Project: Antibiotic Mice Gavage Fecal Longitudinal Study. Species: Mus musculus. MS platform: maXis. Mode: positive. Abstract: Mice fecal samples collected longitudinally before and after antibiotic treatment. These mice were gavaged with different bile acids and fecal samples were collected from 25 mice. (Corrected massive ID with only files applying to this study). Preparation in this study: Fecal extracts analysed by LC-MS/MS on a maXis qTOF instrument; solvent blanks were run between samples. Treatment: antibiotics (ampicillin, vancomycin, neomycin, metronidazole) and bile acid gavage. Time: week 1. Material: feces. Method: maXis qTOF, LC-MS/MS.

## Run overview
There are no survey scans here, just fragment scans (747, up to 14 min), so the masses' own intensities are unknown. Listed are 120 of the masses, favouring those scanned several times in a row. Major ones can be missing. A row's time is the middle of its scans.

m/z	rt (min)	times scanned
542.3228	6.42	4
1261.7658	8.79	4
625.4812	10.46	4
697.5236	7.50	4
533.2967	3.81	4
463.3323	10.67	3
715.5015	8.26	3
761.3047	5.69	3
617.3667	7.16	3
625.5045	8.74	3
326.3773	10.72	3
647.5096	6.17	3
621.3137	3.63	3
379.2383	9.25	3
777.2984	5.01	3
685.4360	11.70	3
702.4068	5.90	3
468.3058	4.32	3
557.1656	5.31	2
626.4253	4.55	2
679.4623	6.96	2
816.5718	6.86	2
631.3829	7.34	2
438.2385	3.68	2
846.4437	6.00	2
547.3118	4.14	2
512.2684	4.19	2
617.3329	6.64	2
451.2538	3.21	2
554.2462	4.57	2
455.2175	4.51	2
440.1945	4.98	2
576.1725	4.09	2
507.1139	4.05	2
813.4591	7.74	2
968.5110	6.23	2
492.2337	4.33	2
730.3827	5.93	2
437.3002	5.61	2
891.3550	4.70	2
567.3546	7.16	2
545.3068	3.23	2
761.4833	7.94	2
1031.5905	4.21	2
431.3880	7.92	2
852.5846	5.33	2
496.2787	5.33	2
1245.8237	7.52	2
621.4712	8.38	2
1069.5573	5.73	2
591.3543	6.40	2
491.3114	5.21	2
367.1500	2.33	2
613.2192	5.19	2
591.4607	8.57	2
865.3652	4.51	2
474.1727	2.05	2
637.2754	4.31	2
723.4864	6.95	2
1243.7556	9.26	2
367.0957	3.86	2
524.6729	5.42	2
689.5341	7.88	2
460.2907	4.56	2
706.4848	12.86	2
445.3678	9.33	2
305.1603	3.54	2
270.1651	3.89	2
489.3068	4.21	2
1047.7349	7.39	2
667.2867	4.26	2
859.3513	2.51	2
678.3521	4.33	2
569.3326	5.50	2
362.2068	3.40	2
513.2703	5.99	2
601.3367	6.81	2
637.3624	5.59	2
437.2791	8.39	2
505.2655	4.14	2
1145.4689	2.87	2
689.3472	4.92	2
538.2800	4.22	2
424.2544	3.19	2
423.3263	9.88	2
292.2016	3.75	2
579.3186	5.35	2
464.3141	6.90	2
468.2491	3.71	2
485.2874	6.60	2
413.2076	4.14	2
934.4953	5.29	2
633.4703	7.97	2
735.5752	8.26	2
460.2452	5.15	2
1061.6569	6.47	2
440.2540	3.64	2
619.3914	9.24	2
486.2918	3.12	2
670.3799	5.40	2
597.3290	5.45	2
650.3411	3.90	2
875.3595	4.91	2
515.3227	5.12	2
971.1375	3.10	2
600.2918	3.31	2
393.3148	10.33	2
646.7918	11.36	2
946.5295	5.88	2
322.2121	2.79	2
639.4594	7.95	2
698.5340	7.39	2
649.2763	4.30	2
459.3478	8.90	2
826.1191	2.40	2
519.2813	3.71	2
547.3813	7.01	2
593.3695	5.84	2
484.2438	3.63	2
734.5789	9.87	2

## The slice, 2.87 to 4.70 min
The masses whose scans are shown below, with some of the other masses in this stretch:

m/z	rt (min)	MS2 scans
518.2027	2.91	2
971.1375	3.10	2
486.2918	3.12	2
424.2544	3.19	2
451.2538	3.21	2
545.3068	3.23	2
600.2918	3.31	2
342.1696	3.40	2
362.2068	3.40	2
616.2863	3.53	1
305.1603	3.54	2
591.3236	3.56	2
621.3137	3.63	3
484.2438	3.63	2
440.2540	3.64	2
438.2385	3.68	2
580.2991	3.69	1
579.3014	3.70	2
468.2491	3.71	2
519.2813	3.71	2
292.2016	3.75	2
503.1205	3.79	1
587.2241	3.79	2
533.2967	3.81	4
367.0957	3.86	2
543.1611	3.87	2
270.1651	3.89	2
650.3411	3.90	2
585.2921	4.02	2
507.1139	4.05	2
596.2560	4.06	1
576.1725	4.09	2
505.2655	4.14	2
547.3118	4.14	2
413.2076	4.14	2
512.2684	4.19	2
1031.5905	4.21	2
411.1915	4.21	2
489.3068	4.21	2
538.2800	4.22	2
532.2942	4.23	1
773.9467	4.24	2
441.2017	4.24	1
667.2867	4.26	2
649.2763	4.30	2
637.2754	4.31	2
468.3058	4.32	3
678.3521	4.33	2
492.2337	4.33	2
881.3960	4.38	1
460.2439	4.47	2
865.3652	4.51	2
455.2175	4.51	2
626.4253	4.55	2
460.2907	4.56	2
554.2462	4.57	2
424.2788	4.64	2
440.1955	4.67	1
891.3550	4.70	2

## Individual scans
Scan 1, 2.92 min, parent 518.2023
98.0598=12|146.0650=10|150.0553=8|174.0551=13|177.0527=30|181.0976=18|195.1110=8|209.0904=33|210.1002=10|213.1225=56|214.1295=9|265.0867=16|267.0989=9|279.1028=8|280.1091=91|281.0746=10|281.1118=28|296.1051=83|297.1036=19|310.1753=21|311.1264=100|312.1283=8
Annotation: Small ions: 98.0598 C5H8NO+.

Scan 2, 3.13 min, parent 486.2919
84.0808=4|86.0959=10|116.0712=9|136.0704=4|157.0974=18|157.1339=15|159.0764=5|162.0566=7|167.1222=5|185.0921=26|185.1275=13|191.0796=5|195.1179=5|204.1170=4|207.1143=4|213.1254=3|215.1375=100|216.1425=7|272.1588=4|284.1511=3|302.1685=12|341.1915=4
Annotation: C22H40N5O7+; most likely C22H39N5O7 as [M+H]+. No structure assigned. Estimated probability 0.94.
Candidates for C22H39N5O7 [M+H]+, with the chance of each: CC(C)CC(N)C(=O)NC(C)C(=O)NC(CO)C(=O)N1CCCC1C(=O)NC(C(=O)O)C(C)C (in silico) 9%; CC(C)CC(NC(=O)C(C)N)C(=O)NC(CO)C(=O)N1CCCC1C(=O)NC(C(=O)O)C(C)C (in silico) 3%; none of these 88%
Peak assignments: 84.0808 = C5H10N+; 86.0959 = C5H12N+; 116.0712 = C5H10NO2+; 157.0974 = C7H13N2O2+; 157.1339 = C8H17N2O+; 159.0764 = C6H11N2O3+; 185.0921 = C8H13N2O3+; 185.1275 = C9H17N2O2+

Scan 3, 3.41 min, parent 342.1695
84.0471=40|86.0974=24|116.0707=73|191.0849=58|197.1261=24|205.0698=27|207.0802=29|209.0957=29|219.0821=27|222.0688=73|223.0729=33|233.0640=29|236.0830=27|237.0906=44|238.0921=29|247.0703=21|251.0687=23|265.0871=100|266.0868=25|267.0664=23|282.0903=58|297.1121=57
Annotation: Composition C20H24NO4+; not identified further.

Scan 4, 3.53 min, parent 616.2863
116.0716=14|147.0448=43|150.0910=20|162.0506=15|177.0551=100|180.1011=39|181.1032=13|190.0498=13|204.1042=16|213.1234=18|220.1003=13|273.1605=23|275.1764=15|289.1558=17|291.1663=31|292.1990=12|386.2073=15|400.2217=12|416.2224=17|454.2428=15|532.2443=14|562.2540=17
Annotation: Mass differences fit 3 H2O to 562.2540. Small ions: 150.0910 C9H12NO+.

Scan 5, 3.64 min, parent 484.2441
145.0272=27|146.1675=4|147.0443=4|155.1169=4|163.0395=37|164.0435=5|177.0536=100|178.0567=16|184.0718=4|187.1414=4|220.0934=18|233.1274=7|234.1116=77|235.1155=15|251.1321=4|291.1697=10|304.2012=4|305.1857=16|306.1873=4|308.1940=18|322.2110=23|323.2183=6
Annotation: Composition C26H34N3O6+; not identified further. Estimated probability 1.00.
Peak assignments: 155.1169 = C8H15N2O+; 163.0395 = C9H7O3+; 177.0536 = C10H9O3+; 220.0934 = C7H14N3O5+; 233.1274 = C13H17N2O2+; 234.1116 = C13H16NO3+; 291.1697 = C16H23N2O3+; 304.2012 = C17H26N3O2+; 305.1857 = C17H25N2O3+; 322.2110 = C17H28N3O3+

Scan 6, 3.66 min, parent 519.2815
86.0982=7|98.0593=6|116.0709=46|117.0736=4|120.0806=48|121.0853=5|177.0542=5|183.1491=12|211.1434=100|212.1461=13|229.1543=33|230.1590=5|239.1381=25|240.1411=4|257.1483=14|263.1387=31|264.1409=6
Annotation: Composition C26H39N4O7+; not identified further. Estimated probability 0.91. Class: Carboxylic acids and derivatives.
Peak assignments: 98.0593 = C5H8NO+; 116.0709 = C5H10NO2+; 120.0806 = C8H10N+; 177.0542 = C10H9O3+; 183.1491 = C10H19N2O+; 211.1434 = C11H19N2O2+; 229.1543 = C11H21N2O3+; 239.1381 = C12H19N2O3+; 257.1483 = C12H21N2O4+; 263.1387 = C14H19N2O3+

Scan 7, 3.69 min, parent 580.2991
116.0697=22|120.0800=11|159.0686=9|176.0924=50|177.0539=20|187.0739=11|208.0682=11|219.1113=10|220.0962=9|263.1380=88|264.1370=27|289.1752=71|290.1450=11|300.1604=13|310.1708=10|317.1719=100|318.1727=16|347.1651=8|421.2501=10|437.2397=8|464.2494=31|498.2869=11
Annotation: Small ions: 120.0800 C8H10N+.

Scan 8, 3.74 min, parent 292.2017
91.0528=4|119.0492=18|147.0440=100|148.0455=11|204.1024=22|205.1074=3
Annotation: C16H26N3O2+; most likely C16H25N3O2 as [M+H]+. No structure assigned. Estimated probability 0.95.
Candidates for C16H25N3O2 [M+H]+, with the chance of each: p-Coumaroyl spermidine, NCCCNCCCCNC(=O)C=Cc1ccc(O)cc1 18%; NCCCCNCCCNC(=O)C=Cc1ccc(O)cc1 (in silico) 16%; none of these 66%
Peak assignments: 119.0492 = C8H7O+; 147.0440 = C9H7O2+; 204.1024 = C12H14NO2+ (loss of C4H12N2)

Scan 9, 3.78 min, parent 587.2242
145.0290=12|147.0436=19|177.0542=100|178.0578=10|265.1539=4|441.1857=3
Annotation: C29H35N2O11+; most likely C29H34N2O11 as [M+H]+. No structure assigned. Estimated probability 0.92.
Peak assignments: 145.0290 = C9H5O2+; 147.0436 = C9H7O2+; 177.0542 = C10H9O3+; 265.1539 = C14H21N2O3+

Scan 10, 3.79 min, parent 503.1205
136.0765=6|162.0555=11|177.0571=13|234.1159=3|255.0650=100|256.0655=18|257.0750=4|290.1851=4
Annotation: Composition C24H23O12+; not identified further. A better scan would help confirm this. Estimated probability 0.94.
Candidates for C24H22O12 [M+H]+, with the chance of each: O=C(O)CC(=O)OCC1OC(Oc2cc(O)c3c(=O)c(-c4ccccc4)coc3c2)C(O)C(O)C1O 12%; O=C(O)CC(=O)OC1C(Oc2ccc3c(=O)c(-c4ccc(O)cc4)coc3c2)OC(CO)C(O)C1O 5%; Malonyldaidzin, O=C(O)CC(=O)OCC1OC(Oc2ccc3c(=O)c(-c4ccc(O)cc4)coc3c2)C(O)C(O)C1O 5%; none of these 78%
Peak assignments: 255.0650 = C15H11O4+

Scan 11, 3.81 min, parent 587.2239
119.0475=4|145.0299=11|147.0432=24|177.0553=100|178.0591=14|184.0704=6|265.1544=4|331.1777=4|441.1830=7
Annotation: C29H35N2O11+; most likely C29H34N2O11 as [M+H]+. No structure assigned. Estimated probability 0.90.
Peak assignments: 147.0432 = C9H7O2+; 177.0553 = C10H9O3+; 265.1544 = C14H21N2O3+

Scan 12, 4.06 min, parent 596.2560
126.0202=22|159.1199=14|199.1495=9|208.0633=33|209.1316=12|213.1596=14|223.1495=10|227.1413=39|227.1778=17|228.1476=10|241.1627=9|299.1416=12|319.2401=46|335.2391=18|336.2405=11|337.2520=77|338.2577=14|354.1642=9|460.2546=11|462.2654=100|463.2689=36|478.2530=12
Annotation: Composition C26H46NO10S2+; not identified further. This ion alone may not settle the call. Estimated probability 0.92.
Peak assignments: 159.1199 = C9H19S+; 208.0633 = C7H14NO4S+; 209.1316 = C16H17+; 241.1627 = C14H25OS+; 299.1416 = C22H19O+; 335.2391 = C21H35OS+; 337.2520 = C24H33O+

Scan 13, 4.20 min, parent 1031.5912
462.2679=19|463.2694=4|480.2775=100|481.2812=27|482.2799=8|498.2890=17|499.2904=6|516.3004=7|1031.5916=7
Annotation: Composition C52H91N2O14S2+; not identified further. Estimated probability 1.00.
Peak assignments: 480.2775 = C26H42NO5S+; 1031.5916 = precursor

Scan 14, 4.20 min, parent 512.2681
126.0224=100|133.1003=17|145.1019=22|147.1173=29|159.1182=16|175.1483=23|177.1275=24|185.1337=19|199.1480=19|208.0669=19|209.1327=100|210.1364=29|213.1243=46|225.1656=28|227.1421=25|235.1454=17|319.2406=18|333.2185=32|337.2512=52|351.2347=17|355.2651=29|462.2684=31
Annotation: Composition C26H42NO7S+; not identified further. Estimated probability 0.99. Class: Steroids and steroid derivatives.
Peak assignments: 126.0224 = C2H8NO3S+; 133.1003 = C10H13+; 145.1019 = C11H13+; 147.1173 = C11H15+; 175.1483 = C13H19+; 177.1275 = C12H17O+; 199.1480 = C15H19+; 209.1327 = C16H17+; 227.1421 = C16H19O+; 319.2406 = C24H31+; 337.2512 = C24H33O+; 351.2347 = C21H35O2S+; 355.2651 = C21H39O2S+

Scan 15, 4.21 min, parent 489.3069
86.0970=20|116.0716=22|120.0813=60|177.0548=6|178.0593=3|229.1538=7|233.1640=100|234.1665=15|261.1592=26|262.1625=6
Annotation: Composition C26H41N4O5+; not identified further. Estimated probability 1.00. Class: Polypeptides.
Peak assignments: 86.0970 = C5H12N+; 120.0813 = C8H10N+; 177.0548 = C10H9O3+; 229.1538 = C11H21N2O3+; 233.1640 = C14H21N2O+; 261.1592 = C15H21N2O2+

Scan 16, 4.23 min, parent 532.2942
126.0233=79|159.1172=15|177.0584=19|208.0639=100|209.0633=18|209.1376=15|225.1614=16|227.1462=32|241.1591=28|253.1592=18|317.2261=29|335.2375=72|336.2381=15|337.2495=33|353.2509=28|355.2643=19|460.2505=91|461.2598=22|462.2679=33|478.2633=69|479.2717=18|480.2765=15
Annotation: C26H46NO8S+; most likely C26H45NO8S as [M+H]+. No structure assigned. Estimated probability 0.93. Class: Steroids and steroid derivatives.
Candidates for C26H45NO8S [M+H]+, with the chance of each: CC(CCC(=O)NCCS(=O)(=O)O)C1CCC2C3C(O)CC4C(O)C(O)CCC4(C)C3CC(O)C12C 5%; CC(CCC(=O)NCCS(=O)(=O)O)C1CCC2C3C(O)C(O)C4CC(O)CCC4(C)C3CC(O)C12C (in silico) 4%; CC(CCC(=O)NCCS(=O)(=O)O)C1CCC2(O)C3C(O)CC4CC(O)CC(O)C4(C)C3CCC12C 4%; none of these 87%
Peak assignments: 159.1172 = C12H15+; 177.0584 = C7H13O3S+; 208.0639 = C7H14NO4S+; 209.0633 = C11H13O2S+; 209.1376 = C9H21O5+; 227.1462 = C13H23OS+; 241.1591 = C17H21O+; 253.1592 = C18H21O+; 317.2261 = C24H29+; 335.2375 = C24H31O+; 353.2509 = C21H37O2S+; 355.2643 = C24H35O2+; 460.2505 = C26H38NO4S+; 461.2598 = C26H39NO4S+•; 478.2633 = C26H40NO5S+ (loss of 3 H2O)

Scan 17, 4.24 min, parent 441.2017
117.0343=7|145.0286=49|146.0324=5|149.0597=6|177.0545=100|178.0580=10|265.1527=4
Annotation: Tentative: Diferuloyl putrescine (C24H28N2O6, [M+H]+), COc1cc(C=CC(=O)NCCCCNC(=O)C=Cc2ccc(O)c(OC)c2)ccc1O, or a close isomer. Class: Phenols.
Peak assignments: 117.0343 = C8H5O+; 145.0286 = C9H5O2+; 149.0597 = C9H9O2+; 177.0545 = C10H9O3+

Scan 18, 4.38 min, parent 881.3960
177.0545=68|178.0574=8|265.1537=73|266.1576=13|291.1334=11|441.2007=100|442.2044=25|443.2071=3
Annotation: Composition C48H57N4O12+; not identified further. Estimated probability 0.97.
Peak assignments: 177.0545 = C10H9O3+; 265.1537 = C14H21N2O3+; 291.1334 = C15H19N2O4+; 441.2007 = C24H29N2O6+

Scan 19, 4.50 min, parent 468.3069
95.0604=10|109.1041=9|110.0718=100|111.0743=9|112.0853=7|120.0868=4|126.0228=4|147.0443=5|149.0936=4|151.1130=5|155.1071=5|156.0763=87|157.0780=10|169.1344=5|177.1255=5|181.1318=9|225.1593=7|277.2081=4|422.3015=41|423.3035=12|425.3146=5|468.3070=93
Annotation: Composition C24H42N3O6+; not identified further. Estimated probability 0.97.
Candidates for C24H41N3O6 [M+H]+, with the chance of each: O=C(O)CCCCCCCCCCCCCCCC(O)C(=O)NC(Cc1cnc[nH]1)C(=O)O (in silico) 10%; CCCCCCCCC1OOC(CCCCCCCC(=O)NC(Cc2cnc[nH]2)C(=O)O)O1 (in silico) 5%; none of these 85%
Peak assignments: 95.0604 = C5H7N2+; 110.0718 = C5H8N3+; 147.0443 = C9H7O2+; 155.1071 = C9H15O2+; 156.0763 = C6H10N3O2+; 225.1593 = C12H21N2O2+; 422.3015 = C23H40N3O4+ (loss of CH2O2); 468.3070 = precursor

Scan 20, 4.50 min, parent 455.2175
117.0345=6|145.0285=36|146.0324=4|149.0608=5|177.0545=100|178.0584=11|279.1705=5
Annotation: C25H31N2O6+; most likely C25H30N2O6 as [M+H]+. No structure assigned. Estimated probability 0.99. Class: Cinnamic acids and derivatives.
Candidates for C25H30N2O6 [M+H]+, with the chance of each: COc1cc(C=CC(=O)NCCCCCNC(=O)C=Cc2ccc(O)c(OC)c2)ccc1O (in silico) 21%; none of these 79%
Peak assignments: 145.0285 = C9H5O2+; 177.0545 = C10H9O3+; 279.1705 = C15H23N2O3+

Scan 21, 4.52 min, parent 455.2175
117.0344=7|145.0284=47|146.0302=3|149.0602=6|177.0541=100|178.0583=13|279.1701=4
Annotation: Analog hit: Diferuloyl putrescine | COc1cc(C=CC(=O)NCCCCNC(=O)C=Cc2ccc(O)c(OC)c2)ccc1O | [M+H]+ | delta +14.0157 | +CH2. That gives C25H30N2O6 ([M+H]+). Most simply one more CH2 (methylated form or homolog), position undetermined. The link is tentative.
Peak assignments: 145.0284 = C9H5O2+; 149.0602 = C9H9O2+; 177.0541 = C10H9O3+; 279.1701 = C15H23N2O3+

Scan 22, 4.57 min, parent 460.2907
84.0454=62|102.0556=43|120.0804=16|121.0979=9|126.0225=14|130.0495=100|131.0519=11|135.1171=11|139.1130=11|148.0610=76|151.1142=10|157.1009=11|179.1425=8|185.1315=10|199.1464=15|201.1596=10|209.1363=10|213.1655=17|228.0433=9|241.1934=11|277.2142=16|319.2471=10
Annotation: Best ion formula, uncertain: C23H42NO8+. Estimated probability 0.80.
Peak assignments: 102.0556 = C4H8NO2+; 120.0804 = C8H10N+; 130.0495 = C5H8NO3+; 135.1171 = C10H15+; 148.0610 = C5H10NO4+; 157.1009 = C12H13+; 179.1425 = C12H19O+; 185.1315 = C14H17+; 319.2471 = C17H35O5+

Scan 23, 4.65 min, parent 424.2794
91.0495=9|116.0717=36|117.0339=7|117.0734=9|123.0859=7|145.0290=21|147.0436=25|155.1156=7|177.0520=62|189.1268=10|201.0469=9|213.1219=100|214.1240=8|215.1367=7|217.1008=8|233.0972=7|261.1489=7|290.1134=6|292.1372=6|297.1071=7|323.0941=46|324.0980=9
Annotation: Unknown.

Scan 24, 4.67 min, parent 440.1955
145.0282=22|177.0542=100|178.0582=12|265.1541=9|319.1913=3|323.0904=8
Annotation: Reads as metal adduct ion. Estimated probability 0.59.

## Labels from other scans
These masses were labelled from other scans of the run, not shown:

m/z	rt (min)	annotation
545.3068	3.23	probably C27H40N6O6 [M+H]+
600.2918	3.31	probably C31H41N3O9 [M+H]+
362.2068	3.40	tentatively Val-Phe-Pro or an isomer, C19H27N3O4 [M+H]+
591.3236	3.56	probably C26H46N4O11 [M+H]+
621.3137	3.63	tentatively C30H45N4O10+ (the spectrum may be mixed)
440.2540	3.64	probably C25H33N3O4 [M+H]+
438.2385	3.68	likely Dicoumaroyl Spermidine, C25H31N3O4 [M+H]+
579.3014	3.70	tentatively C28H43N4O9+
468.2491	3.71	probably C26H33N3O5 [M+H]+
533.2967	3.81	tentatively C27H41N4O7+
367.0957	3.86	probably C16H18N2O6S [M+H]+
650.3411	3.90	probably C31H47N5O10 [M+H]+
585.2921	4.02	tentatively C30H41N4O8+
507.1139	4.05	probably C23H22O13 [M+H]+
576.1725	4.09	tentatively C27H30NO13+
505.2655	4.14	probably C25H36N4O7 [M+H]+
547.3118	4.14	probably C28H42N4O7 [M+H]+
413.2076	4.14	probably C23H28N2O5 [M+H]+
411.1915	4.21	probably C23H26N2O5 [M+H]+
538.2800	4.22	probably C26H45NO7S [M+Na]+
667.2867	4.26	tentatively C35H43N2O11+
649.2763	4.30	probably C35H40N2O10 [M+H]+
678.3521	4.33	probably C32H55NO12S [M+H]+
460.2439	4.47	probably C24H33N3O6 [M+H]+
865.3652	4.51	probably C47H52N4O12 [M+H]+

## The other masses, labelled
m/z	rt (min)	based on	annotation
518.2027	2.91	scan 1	unknown
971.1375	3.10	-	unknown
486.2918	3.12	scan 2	probably C22H39N5O7 [M+H]+
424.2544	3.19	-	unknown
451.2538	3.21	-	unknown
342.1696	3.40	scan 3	probably C20H24NO4+
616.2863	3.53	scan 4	unknown
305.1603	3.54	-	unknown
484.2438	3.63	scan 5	C26H34N3O6+
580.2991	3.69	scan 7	unknown
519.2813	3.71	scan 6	C26H39N4O7+
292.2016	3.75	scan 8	probably C16H25N3O2 [M+H]+
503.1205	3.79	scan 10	probably C24H23O12+
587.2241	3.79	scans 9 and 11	probably C29H34N2O11 [M+H]+
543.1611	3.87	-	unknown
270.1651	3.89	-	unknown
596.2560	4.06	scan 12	probably C26H46NO10S2+
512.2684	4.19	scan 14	C26H42NO7S+
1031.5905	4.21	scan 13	C52H91N2O14S2+
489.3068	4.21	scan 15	C26H41N4O5+
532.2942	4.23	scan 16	probably C26H45NO8S [M+H]+
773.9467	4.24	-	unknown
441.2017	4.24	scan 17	tentatively Diferuloyl putrescine or an isomer, C24H28N2O6 [M+H]+
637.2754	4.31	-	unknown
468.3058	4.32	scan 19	C24H42N3O6+
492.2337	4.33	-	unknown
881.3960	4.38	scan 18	C48H57N4O12+
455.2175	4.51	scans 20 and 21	probably C25H30N2O6 [M+H]+
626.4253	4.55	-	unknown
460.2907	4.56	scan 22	tentatively C23H42NO8+
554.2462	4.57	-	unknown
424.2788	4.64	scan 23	unknown
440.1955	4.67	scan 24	probably a metal adduct ion
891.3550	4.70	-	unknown